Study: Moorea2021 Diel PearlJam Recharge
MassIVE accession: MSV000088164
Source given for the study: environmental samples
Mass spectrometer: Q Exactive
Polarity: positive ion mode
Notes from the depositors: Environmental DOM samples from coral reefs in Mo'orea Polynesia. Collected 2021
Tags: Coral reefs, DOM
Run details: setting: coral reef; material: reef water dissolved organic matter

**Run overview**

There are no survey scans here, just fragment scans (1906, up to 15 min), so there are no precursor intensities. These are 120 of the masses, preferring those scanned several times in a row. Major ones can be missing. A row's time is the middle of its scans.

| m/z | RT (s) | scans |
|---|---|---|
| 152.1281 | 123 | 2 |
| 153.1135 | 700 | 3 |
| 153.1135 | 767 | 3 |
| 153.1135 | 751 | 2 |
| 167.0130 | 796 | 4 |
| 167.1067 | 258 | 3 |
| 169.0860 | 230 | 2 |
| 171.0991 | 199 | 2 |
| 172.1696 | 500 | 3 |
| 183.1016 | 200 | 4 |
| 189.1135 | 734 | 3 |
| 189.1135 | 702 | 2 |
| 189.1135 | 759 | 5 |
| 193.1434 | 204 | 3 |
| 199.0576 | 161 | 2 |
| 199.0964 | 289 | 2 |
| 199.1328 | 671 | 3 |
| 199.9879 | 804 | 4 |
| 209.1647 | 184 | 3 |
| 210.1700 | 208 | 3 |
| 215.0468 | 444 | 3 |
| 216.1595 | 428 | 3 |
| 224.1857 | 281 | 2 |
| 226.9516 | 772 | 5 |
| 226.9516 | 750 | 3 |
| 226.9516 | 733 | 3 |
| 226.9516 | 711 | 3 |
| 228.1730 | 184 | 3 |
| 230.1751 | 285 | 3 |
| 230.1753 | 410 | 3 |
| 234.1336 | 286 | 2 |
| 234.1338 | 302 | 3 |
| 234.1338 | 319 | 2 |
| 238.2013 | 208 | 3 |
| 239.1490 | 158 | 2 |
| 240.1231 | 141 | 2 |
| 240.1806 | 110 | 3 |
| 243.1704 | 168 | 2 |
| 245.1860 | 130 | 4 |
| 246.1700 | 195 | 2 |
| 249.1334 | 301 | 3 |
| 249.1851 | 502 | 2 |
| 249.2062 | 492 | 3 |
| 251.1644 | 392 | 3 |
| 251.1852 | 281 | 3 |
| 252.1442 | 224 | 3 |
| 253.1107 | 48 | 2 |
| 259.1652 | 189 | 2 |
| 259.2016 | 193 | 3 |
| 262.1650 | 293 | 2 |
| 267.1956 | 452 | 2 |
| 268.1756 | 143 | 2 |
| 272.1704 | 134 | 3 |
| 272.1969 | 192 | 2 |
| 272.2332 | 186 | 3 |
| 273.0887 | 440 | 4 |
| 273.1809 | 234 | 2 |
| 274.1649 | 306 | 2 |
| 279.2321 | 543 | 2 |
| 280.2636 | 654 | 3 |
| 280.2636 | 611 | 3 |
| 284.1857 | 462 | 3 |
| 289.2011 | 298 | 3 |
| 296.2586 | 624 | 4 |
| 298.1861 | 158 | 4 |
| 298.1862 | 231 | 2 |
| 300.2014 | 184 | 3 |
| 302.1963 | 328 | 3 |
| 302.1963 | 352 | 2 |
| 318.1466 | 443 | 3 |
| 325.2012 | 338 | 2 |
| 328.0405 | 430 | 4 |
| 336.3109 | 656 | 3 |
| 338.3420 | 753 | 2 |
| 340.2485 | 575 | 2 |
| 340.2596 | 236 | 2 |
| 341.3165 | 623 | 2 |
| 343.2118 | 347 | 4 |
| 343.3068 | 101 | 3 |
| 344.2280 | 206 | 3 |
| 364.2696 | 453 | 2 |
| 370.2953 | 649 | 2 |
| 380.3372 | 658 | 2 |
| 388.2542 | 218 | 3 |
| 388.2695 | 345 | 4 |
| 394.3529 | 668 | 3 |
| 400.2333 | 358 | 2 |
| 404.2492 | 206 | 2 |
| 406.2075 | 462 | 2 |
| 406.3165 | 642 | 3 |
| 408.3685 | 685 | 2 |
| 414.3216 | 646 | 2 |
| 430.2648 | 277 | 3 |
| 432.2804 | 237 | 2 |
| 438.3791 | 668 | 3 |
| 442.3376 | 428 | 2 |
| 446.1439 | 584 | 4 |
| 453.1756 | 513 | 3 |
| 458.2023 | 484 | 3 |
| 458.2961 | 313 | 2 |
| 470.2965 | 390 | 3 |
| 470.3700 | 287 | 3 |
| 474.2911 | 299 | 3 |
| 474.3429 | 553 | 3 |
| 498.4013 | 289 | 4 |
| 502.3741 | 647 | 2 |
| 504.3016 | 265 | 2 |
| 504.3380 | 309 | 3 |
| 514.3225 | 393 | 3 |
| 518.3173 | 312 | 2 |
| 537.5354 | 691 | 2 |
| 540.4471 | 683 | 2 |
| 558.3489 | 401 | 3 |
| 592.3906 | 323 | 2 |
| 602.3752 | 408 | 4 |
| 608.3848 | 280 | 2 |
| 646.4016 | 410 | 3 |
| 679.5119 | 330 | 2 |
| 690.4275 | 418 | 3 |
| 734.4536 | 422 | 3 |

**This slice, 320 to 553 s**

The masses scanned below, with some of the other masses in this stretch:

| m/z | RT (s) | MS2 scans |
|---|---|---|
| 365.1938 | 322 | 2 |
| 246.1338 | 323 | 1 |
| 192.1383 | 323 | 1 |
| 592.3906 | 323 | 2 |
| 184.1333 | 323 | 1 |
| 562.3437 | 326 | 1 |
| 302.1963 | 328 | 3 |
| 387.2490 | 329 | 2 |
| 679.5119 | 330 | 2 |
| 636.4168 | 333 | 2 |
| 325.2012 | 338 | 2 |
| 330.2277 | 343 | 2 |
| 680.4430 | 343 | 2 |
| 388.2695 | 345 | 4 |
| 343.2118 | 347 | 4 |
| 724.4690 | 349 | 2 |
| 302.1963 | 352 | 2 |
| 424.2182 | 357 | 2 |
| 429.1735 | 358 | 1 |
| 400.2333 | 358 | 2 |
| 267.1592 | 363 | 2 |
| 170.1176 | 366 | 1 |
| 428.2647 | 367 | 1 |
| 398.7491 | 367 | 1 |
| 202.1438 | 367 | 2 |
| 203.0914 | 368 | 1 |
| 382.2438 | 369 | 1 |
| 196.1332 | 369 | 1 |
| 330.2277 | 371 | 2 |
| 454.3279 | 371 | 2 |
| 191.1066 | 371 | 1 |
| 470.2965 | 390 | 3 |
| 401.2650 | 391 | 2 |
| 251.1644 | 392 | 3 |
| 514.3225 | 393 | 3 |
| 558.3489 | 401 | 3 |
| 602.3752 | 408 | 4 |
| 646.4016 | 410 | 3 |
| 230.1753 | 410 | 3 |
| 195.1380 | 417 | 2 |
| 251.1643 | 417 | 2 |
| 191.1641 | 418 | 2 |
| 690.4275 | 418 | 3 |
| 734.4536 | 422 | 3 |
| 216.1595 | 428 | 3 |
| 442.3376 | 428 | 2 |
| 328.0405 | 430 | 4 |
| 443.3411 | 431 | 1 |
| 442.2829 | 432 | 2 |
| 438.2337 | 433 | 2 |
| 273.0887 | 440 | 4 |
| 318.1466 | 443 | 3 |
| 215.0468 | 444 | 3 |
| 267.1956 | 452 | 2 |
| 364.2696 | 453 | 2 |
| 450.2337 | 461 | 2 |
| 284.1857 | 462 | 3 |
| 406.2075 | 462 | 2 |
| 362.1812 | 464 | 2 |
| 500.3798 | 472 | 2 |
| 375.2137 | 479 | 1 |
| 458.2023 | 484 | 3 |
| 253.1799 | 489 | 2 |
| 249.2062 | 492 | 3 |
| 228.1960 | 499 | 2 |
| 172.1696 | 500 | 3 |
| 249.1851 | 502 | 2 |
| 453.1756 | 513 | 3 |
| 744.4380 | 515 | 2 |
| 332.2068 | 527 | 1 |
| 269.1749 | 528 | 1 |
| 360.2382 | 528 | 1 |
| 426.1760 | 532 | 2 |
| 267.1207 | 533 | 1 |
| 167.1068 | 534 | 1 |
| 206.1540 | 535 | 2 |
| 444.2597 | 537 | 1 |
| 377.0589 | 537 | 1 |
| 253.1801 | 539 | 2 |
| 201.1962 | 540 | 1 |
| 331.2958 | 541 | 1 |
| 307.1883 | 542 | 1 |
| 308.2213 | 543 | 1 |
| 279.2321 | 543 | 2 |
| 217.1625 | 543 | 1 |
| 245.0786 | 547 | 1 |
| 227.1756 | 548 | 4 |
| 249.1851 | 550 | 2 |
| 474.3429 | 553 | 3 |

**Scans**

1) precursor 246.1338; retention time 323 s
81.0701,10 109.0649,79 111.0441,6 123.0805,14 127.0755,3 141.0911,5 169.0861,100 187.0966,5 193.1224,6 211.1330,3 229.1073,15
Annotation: Ion C11H20NO5+, likely [M+NH4]+ of C11H16O5; structure open. Estimated probability 0.99.
Peak formulas, by exact mass: 81.0701: C6H9+ loss of C5H11NO5; 109.0649: C7H9O+ loss of C4H11NO4; 111.0441: C6H7O2+ loss of C5H13NO3; 123.0805: C8H11O+ loss of C3H9NO4; 141.0911: C8H13O2+ loss of C3H7NO3; 169.0861: C9H13O3+ loss of C2H7NO2; 187.0966: C9H15O4+ loss of C2H5NO; 229.1073: C11H17O5+ loss of NH3

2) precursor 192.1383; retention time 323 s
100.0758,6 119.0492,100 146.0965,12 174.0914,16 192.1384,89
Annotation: [M+H]+ of C12H17NO: DEET, CCN(CC)C(=O)c1cccc(C)c1. Estimated probability 0.92. Class: Benzene and substituted derivatives.
Peak formulas, by exact mass: 100.0758: C5H10NO+ loss of C7H8; 119.0492: C8H7O+ loss of C4H11N; 146.0965: C10H12N+ loss of C2H6O; 192.1384: precursor
Ranked candidates for C12H17NO [M+H]+: 92% DEET, CCN(CC)C(=O)c1cccc(C)c1; 8% other

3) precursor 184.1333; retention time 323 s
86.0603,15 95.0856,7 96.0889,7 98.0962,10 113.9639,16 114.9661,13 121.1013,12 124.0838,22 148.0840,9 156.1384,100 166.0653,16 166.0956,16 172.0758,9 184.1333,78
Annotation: Composition C10H18NO2+; not identified further. Estimated probability 0.97.
Peak formulas, by exact mass: 86.0603: C4H8NO+ loss of C6H10O; 95.0856: C7H11+ loss of C3H7NO2; 98.0962: C6H12N+ loss of C4H6O2; 121.1013: C9H13+ loss of CH5NO2; 156.1384: C9H18NO+ loss of CO; 184.1333: precursor

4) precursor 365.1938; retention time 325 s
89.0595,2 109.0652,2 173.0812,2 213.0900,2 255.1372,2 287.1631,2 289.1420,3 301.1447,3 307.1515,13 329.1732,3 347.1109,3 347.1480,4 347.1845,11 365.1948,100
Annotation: Ion C18H30NaO6+, likely [M+Na]+ of C18H30O6; structure open. Estimated probability 0.98.
Peak formulas, by exact mass: 89.0595: C4H9O2+; 109.0652: C7H9O+; 173.0812: C8H13O4+ loss of C10H17NaO2; 289.1420: C15H22NaO4+ loss of C3H8O2; 307.1515: C15H24NaO5+ loss of C3H6O; 365.1948: precursor

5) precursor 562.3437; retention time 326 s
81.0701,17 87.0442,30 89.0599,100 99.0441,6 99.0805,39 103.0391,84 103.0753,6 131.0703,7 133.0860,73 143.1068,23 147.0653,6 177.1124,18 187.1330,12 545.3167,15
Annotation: Ion C24H52NO13+, likely [M+NH4]+ of C24H48O13; structure open. Estimated probability 1.00.
Peak formulas, by exact mass: 81.0701: C6H9+; 87.0442: C4H7O2+; 89.0599: C4H9O2+; 99.0441: C5H7O2+; 99.0805: C6H11O+; 103.0391: C4H7O3+; 103.0753: C5H11O2+; 131.0703: C6H11O3+; 133.0860: C6H13O3+; 143.1068: C8H15O2+; 147.0653: C6H11O4+; 177.1124: C8H17O4+; 187.1330: C10H19O3+; 545.3167: C24H49O13+ loss of NH3

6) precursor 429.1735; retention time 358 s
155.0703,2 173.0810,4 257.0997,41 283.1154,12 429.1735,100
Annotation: [M+Na]+ of C18H30O10; a weak lead is O=C(O)CCCCC(=O)OCCOCCOCCOC(=O)CCCCC(=O)O or something close to it. Estimated probability 0.51.
Peak formulas, by exact mass: 155.0703: C8H11O3+; 173.0810: C8H13O4+; 257.0997: C10H18NaO6+ loss of C8H12O4; 283.1154: C12H20NaO6+ loss of C6H10O4; 429.1735: precursor
Ranked candidates for C18H30O10 [M+Na]+: 38% O=C(O)CCCCC(=O)OCCOCCOCCOC(=O)CCCCC(=O)O; 62% other

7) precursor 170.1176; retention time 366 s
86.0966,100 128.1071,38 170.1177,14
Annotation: Ion C9H16NO2+, likely [M+H]+ of C9H15NO2; structure open. Estimated probability 0.78.
Peak formulas, by exact mass: 86.0966: C5H12N+ loss of C4H4O2; 128.1071: C7H14NO+ loss of C2H2O; 170.1177: precursor

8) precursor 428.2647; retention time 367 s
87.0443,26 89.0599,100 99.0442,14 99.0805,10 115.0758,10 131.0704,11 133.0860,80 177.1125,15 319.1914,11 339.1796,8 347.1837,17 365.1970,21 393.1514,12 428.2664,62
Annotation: Ion C22H38NO7+, likely [M+NH4]+ of C22H34O7; structure open. Estimated probability 0.76.
Peak formulas, by exact mass: 87.0443: C4H7O2+; 89.0599: C4H9O2+; 99.0442: C5H7O2+; 99.0805: C6H11O+; 115.0758: C6H11O2+; 131.0704: C6H11O3+; 133.0860: C6H13O3+; 177.1125: C8H17O4+; 319.1914: C19H27O4+; 339.1796: C18H27O6+ loss of C4H11NO; 365.1970: C20H29O6+; 428.2664: precursor

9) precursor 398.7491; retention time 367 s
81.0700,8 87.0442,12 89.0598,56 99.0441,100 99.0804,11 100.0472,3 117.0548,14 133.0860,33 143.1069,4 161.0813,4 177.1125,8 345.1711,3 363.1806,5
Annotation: Low-mass fragments fit 133.0860 C6H13O3+, 117.0548 C5H9O3+, 99.0804 C6H11O+, 99.0441 C5H7O2+, 89.0598 C4H9O2+, 87.0442 C4H7O2+, 81.0700 C6H9+.

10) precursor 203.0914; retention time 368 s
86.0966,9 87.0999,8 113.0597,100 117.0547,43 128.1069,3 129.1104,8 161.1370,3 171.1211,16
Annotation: Ion formula probably C9H15O5+. Estimated probability 0.69.
Peak formulas, by exact mass: 113.0597: C6H9O2+ loss of C3H6O3; 117.0547: C5H9O3+ loss of C4H6O2
Ranked candidates for C9H14O5 [M+H]+: 15% 2-(2-hydroxypropanoyloxy)ethyl 2-methylprop-2-enoate, C=C(C)C(=O)OCCOC(=O)C(C)O; 85% other

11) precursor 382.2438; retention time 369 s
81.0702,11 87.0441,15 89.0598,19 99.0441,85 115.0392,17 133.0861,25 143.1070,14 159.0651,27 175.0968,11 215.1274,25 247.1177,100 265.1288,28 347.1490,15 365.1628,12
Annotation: Ion C17H36NO8+, likely [M+NH4]+ of C17H32O8; structure open. Estimated probability 0.97.
Peak formulas, by exact mass: 81.0702: C6H9+; 87.0441: C4H7O2+; 89.0598: C4H9O2+; 99.0441: C5H7O2+; 115.0392: C5H7O3+; 133.0861: C6H13O3+; 143.1070: C8H15O2+; 159.0651: C7H11O4+; 175.0968: C8H15O4+; 265.1288: C11H21O7+ loss of C6H15NO

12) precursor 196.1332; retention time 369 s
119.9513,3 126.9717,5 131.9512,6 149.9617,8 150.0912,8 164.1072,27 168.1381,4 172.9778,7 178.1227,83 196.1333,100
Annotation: Composition C11H18NO2+; not identified further. This scan alone may not settle the call. Estimated probability 0.98.
Peak formulas, by exact mass: 150.0912: C9H12NO+ loss of C2H6O; 164.1072: C10H14NO+ loss of CH4O; 168.1381: C10H18NO+ loss of CO; 178.1227: C11H16NO+ loss of H2O; 196.1333: precursor

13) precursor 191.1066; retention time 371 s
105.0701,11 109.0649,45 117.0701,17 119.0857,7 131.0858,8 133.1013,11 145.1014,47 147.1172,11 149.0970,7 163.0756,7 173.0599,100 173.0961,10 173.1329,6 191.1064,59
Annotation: Composition C12H15O2+; not identified further. Estimated probability 1.00.
Peak formulas, by exact mass: 105.0701: C8H9+ loss of C4H6O2; 109.0649: C7H9O+ loss of C5H6O; 117.0701: C9H9+ loss of C3H6O2; 119.0857: C9H11+ loss of C3H4O2; 131.0858: C10H11+ loss of C2H4O2; 133.1013: C10H13+ loss of C2H2O2; 145.1014: C11H13+ loss of CH2O2; 147.1172: C11H15+ loss of CO2; 149.0970: C10H13O+ loss of C2H2O; 163.0756: C10H11O2+ loss of C2H4; 173.0961: C12H13O+ loss of H2O; 191.1064: precursor

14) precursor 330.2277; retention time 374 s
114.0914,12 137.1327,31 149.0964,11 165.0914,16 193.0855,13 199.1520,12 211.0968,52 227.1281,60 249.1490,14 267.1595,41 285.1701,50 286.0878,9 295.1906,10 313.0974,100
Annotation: Ion C17H32NO5+, likely [M+NH4]+ of C17H28O5; structure open. Estimated probability 0.78.
Peak formulas, by exact mass: 137.1327: C10H17+ loss of C7H15NO5; 149.0964: C10H13O+; 165.0914: C10H13O2+; 227.1281: C12H19O4+ loss of C5H13NO; 249.1490: C15H21O3+; 267.1595: C15H23O4+; 285.1701: C15H25O5+ loss of C2H7N; 295.1906: C17H27O4+ loss of H2O + NH3

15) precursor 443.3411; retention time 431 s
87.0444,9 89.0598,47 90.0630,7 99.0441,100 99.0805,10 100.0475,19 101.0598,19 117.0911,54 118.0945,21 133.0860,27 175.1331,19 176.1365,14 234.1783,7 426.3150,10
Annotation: [M+NH4]+ of C21H44O8; a weak lead is PPG (7), CC(O)COC(C)COC(C)COC(C)COC(C)COC(C)COC(C)CO or something close to it. What was isolated is the M+1 isotope of that ion. Estimated probability 0.51.

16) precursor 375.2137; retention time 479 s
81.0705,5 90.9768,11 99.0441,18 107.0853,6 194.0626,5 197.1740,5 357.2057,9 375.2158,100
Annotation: Ion formula probably C20H32NaO5+.

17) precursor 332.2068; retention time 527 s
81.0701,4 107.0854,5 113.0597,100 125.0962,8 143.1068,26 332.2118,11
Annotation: Ion C16H30NO6+, likely [M+NH4]+ of C16H26O6; structure open. Estimated probability 0.85.
Peak formulas, by exact mass: 81.0701: C6H9+; 107.0854: C8H11+; 113.0597: C6H9O2+; 125.0962: C8H13O+; 143.1068: C8H15O2+ loss of C8H15NO4

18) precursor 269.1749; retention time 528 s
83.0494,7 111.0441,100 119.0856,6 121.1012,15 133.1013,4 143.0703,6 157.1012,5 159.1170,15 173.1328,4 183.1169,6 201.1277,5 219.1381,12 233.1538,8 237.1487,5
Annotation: Ion C15H25O4+, likely [M+H]+ of C15H24O4; structure open. Estimated probability 0.75.
Peak formulas, by exact mass: 83.0494: C5H7O+ loss of C10H18O3; 111.0441: C6H7O2+ loss of C9H18O2; 119.0856: C9H11+ loss of C6H14O4; 121.1012: C9H13+ loss of C6H12O4; 143.0703: C7H11O3+ loss of C8H14O; 157.1012: C12H13+; 159.1170: C12H15+; 173.1328: C13H17+; 183.1169: C14H15+; 201.1277: C14H17O+; 219.1381: C14H19O2+; 233.1538: C15H21O2+ loss of 2 H2O; 237.1487: C14H21O3+ loss of CH4O

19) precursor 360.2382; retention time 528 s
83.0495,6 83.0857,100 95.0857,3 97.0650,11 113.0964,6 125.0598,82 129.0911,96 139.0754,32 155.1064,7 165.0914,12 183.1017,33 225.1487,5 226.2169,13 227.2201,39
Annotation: Ion C18H34NO6+, likely [M+NH4]+ of C18H30O6; structure open. Estimated probability 0.83.
Peak formulas, by exact mass: 83.0495: C5H7O+; 83.0857: C6H11+; 97.0650: C6H9O+; 113.0964: C7H13O+; 125.0598: C7H9O2+; 129.0911: C7H13O2+; 139.0754: C8H11O2+; 155.1064: C9H15O2+; 165.0914: C10H13O2+; 183.1017: C10H15O3+ loss of C8H19NO3; 225.1487: C13H21O3+ loss of C5H13NO3; 226.2169: C14H28NO+ loss of C4H6O5

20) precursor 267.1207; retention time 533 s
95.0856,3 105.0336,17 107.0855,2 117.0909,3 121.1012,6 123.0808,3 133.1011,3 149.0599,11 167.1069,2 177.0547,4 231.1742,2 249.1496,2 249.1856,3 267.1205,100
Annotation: Ion formula probably C12H20NaO5+. Another ion of the same compound would help confirm this. Estimated probability 0.70.
Peak formulas, by exact mass: 95.0856: C7H11+ loss of C5H9NaO5; 105.0336: C7H5O+; 107.0855: C8H11+ loss of C4H9NaO5; 117.0909: C6H13O2+ loss of C6H7NaO3; 121.1012: C9H13+ loss of C3H7NaO5; 123.0808: C8H11O+ loss of C4H9NaO4; 133.1011: C10H13+; 149.0599: C9H9O2+; 167.1069: C10H15O2+ loss of C2H5NaO3; 267.1205: precursor

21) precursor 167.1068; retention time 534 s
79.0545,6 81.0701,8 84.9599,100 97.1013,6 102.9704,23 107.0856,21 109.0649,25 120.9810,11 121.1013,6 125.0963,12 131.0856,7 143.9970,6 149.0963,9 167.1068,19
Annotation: Ion C10H15O2+, likely [M+H]+ of C10H14O2; structure open. Much of the strong signal is not assigned to this ion.

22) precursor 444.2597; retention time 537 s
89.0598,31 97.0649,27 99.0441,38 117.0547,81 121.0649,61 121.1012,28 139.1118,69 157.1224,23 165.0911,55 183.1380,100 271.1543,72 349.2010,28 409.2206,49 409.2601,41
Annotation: Ion formula probably C22H38NO8+. Estimated probability 0.52.
Peak formulas, by exact mass: 89.0598: C4H9O2+; 97.0649: C6H9O+; 99.0441: C5H7O2+; 117.0547: C5H9O3+; 121.0649: C8H9O+; 121.1012: C9H13+; 139.1118: C9H15O+; 157.1224: C9H17O2+; 165.0911: C10H13O2+; 183.1380: C11H19O2+; 271.1543: C14H23O5+ loss of C8H15NO3; 349.2010: C20H29O5+

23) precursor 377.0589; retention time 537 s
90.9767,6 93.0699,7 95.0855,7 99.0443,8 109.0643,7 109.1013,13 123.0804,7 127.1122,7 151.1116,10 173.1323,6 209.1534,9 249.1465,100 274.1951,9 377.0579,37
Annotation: Low-mass fragments fit 173.1323 C13H17+, 151.1116 C10H15O+, 127.1122 C8H15O+, 123.0804 C8H11O+, 109.1013 C8H13+, 99.0443 C5H7O2+, 95.0855 C7H11+, 93.0699 C7H9+.

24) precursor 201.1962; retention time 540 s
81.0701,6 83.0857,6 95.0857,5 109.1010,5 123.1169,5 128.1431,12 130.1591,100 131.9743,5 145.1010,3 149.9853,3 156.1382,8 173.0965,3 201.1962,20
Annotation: Ion C11H25N2O+, likely [M+H]+ of C11H24N2O; structure open. Estimated probability 0.87.
Peak formulas, by exact mass: 81.0701: C6H9+; 83.0857: C6H11+ loss of C5H14N2O; 95.0857: C7H11+; 109.1010: C8H13+; 123.1169: C9H15+; 128.1431: C8H18N+ loss of C3H7NO; 130.1591: C8H20N+ loss of C3H5NO; 156.1382: C9H18NO+ loss of C2H7N; 201.1962: precursor

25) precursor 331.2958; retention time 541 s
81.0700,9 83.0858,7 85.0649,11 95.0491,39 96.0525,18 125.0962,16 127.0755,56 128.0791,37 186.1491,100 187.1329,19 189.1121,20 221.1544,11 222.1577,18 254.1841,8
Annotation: Low-mass fragments fit 127.0755 C7H11O2+, 125.0962 C8H13O+, 95.0491 C6H7O+, 85.0649 C5H9O+, 83.0858 C6H11+, 81.0700 C6H9+. Ranked ion formulas (unconfirmed): C18H39N2O3+, score 0.13.

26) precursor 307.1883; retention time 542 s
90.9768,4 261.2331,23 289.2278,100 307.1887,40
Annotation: Composition C16H28NaO4+; not identified further. Another ion of the same compound would help confirm this. Much of the strong signal is not assigned to this ion.

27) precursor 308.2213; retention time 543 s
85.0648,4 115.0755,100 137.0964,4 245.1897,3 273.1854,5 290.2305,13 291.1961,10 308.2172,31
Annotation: Ion formula probably C18H30NO3+. This scan alone may not settle the call. Estimated probability 0.72.
Peak formulas, by exact mass: 115.0755: C6H11O2+ loss of C12H19NO; 273.1854: C18H25O2+ loss of H2O + NH3; 291.1961: C18H27O3+ loss of NH3

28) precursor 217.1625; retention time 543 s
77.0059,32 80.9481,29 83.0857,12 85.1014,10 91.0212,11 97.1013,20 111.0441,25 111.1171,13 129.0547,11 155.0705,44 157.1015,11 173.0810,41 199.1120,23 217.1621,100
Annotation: Ion formula probably C12H25OS+. The call may need more than this one scan.

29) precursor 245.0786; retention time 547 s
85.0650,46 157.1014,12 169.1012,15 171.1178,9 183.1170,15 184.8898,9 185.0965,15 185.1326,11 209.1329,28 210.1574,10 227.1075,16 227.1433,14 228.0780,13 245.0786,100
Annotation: Ion formula probably C12H14NaO4+. This scan alone may not settle the call.

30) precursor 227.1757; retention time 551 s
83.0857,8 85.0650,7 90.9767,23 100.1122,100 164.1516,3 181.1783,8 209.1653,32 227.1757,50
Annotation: [M+H]+ of C12H22N2O2; best candidate, uncertain: 1,8-diazacyclotetradecane-2,7-dione, O=C1CCCCC(=O)NCCCCCCN1. Estimated probability 0.64.
Peak formulas, by exact mass: 83.0857: C6H11+ loss of C6H12N2O2; 85.0650: C5H9O+ loss of C7H14N2O; 100.1122: C6H14N+ loss of C6H9NO2; 209.1653: C12H21N2O+ loss of H2O; 227.1757: precursor
Ranked candidates for C12H22N2O2 [M+H]+: 64% 1,8-diazacyclotetradecane-2,7-dione, O=C1CCCCC(=O)NCCCCCCN1; 36% other

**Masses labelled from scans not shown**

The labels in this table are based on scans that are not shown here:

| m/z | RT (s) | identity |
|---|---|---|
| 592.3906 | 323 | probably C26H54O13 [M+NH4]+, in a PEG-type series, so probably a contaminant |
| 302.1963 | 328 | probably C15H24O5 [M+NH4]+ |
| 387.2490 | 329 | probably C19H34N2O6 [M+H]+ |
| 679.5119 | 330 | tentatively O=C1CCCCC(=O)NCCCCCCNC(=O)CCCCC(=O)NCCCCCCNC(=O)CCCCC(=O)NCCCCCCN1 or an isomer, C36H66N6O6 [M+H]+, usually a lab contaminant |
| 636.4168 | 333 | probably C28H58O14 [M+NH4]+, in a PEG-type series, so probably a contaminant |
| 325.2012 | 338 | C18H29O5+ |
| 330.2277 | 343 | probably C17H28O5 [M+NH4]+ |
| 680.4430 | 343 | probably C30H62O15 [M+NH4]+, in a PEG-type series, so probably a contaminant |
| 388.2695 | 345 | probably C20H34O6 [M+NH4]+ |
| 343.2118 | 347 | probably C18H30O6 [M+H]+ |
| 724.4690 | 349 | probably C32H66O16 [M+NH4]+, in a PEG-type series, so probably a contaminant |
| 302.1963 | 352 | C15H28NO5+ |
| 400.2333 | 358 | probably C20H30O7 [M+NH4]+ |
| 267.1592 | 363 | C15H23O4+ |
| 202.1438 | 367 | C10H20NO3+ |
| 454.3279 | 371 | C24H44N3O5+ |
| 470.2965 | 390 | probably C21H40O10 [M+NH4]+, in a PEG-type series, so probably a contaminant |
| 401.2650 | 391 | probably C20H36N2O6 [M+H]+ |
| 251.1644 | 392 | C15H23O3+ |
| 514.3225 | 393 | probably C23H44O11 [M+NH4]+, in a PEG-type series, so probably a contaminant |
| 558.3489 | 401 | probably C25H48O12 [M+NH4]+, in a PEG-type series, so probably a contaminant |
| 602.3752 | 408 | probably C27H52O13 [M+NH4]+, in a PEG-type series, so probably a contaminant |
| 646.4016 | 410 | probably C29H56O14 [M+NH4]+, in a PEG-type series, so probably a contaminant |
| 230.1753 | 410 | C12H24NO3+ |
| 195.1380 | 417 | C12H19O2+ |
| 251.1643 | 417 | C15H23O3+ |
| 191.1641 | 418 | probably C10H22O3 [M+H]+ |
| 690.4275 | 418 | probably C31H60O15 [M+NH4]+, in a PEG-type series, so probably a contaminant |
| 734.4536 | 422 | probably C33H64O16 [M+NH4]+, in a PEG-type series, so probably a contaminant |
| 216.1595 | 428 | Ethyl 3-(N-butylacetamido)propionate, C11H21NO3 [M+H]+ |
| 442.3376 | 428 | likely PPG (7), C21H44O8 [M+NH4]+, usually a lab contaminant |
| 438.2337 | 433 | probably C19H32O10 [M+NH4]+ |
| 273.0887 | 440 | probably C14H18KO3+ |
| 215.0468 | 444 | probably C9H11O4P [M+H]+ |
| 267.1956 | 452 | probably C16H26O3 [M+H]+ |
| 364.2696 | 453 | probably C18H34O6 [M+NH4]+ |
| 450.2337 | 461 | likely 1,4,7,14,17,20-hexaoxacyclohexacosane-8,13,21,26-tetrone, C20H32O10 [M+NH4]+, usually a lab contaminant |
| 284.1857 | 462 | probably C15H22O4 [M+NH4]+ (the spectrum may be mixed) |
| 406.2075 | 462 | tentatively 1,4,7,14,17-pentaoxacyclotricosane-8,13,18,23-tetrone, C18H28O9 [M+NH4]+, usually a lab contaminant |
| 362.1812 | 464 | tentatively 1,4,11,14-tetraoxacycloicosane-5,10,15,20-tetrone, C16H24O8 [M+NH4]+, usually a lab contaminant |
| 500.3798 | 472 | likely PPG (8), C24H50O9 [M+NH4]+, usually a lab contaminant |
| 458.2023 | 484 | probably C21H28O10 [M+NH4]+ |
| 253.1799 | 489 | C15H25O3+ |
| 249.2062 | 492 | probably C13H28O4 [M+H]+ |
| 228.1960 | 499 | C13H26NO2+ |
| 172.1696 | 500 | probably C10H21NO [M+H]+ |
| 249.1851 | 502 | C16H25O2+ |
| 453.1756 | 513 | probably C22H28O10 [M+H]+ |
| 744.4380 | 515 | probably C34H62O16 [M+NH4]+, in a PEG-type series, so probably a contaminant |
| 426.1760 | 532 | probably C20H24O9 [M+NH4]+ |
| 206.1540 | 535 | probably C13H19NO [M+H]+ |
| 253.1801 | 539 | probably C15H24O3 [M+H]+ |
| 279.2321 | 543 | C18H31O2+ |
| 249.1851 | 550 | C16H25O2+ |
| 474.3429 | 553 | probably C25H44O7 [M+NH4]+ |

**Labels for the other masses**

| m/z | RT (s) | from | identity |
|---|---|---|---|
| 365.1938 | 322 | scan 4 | probably C18H30O6 [M+Na]+ |
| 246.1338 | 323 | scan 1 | probably C11H16O5 [M+NH4]+ |
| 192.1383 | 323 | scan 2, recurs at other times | DEET, C12H17NO [M+H]+ (perhaps background, or a peak's tail) |
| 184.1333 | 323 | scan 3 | C10H18NO2+ |
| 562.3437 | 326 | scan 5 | probably C24H48O13 [M+NH4]+, in a PEG-type series, so probably a contaminant |
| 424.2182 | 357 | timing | probably [M+NH4]+ of the molecule that gives 429.1735 (tentatively O=C(O)CCCCC(=O)OCCOCCOCCOC(=O)CCCCC(=O)O or an isomer), usually a lab contaminant |
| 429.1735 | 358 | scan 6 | tentatively O=C(O)CCCCC(=O)OCCOCCOCCOC(=O)CCCCC(=O)O or an isomer, C18H30O10 [M+Na]+, usually a lab contaminant |
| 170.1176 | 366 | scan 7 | probably C9H15NO2 [M+H]+ |
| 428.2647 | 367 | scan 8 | probably C22H34O7 [M+NH4]+ |
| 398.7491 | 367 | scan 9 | unlabelled |
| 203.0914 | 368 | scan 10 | tentatively C9H15O5+ |
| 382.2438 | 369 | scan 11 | probably C17H32O8 [M+NH4]+, in a PEG-type series, so probably a contaminant |
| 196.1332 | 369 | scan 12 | probably C11H18NO2+ |
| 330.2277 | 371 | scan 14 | probably C17H28O5 [M+NH4]+ |
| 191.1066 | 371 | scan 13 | C12H15O2+ |
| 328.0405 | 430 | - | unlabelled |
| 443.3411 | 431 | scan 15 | perhaps an isotope peak of C21H48NO8+ |
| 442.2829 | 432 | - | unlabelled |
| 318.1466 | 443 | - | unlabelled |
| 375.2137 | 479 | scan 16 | tentatively C20H32NaO5+ |
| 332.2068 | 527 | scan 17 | probably C16H26O6 [M+NH4]+ |
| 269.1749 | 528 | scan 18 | probably C15H24O4 [M+H]+ |
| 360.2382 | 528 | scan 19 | probably C18H30O6 [M+NH4]+ |
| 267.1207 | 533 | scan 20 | tentatively C12H20NaO5+ |
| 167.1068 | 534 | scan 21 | probably C10H14O2 [M+H]+ (the spectrum may be mixed) |
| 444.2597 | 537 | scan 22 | tentatively C22H38NO8+ |
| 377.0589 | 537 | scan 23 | unlabelled |
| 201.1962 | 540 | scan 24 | probably C11H24N2O [M+H]+ |
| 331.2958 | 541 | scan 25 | unlabelled |
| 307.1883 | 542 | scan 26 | probably C16H28NaO4+ (the spectrum may be mixed) |
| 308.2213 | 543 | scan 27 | tentatively C18H30NO3+ |
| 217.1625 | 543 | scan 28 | tentatively C12H25OS+ |
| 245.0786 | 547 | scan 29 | tentatively C12H14NaO4+ |
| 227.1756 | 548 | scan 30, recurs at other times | tentatively 1,8-diazacyclotetradecane-2,7-dione, C12H22N2O2 [M+H]+, usually a lab contaminant (perhaps background, or a peak's tail) |

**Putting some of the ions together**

- At 358 s, 2 masses probably come from one molecule, tentatively O=C(O)CCCCC(=O)OCCOCCOCCOC(=O)CCCCC(=O)O or an isomer (C18H30O10), usually a lab contaminant: 429.1735 [M+Na]+ and 424.2182 [M+NH4]+.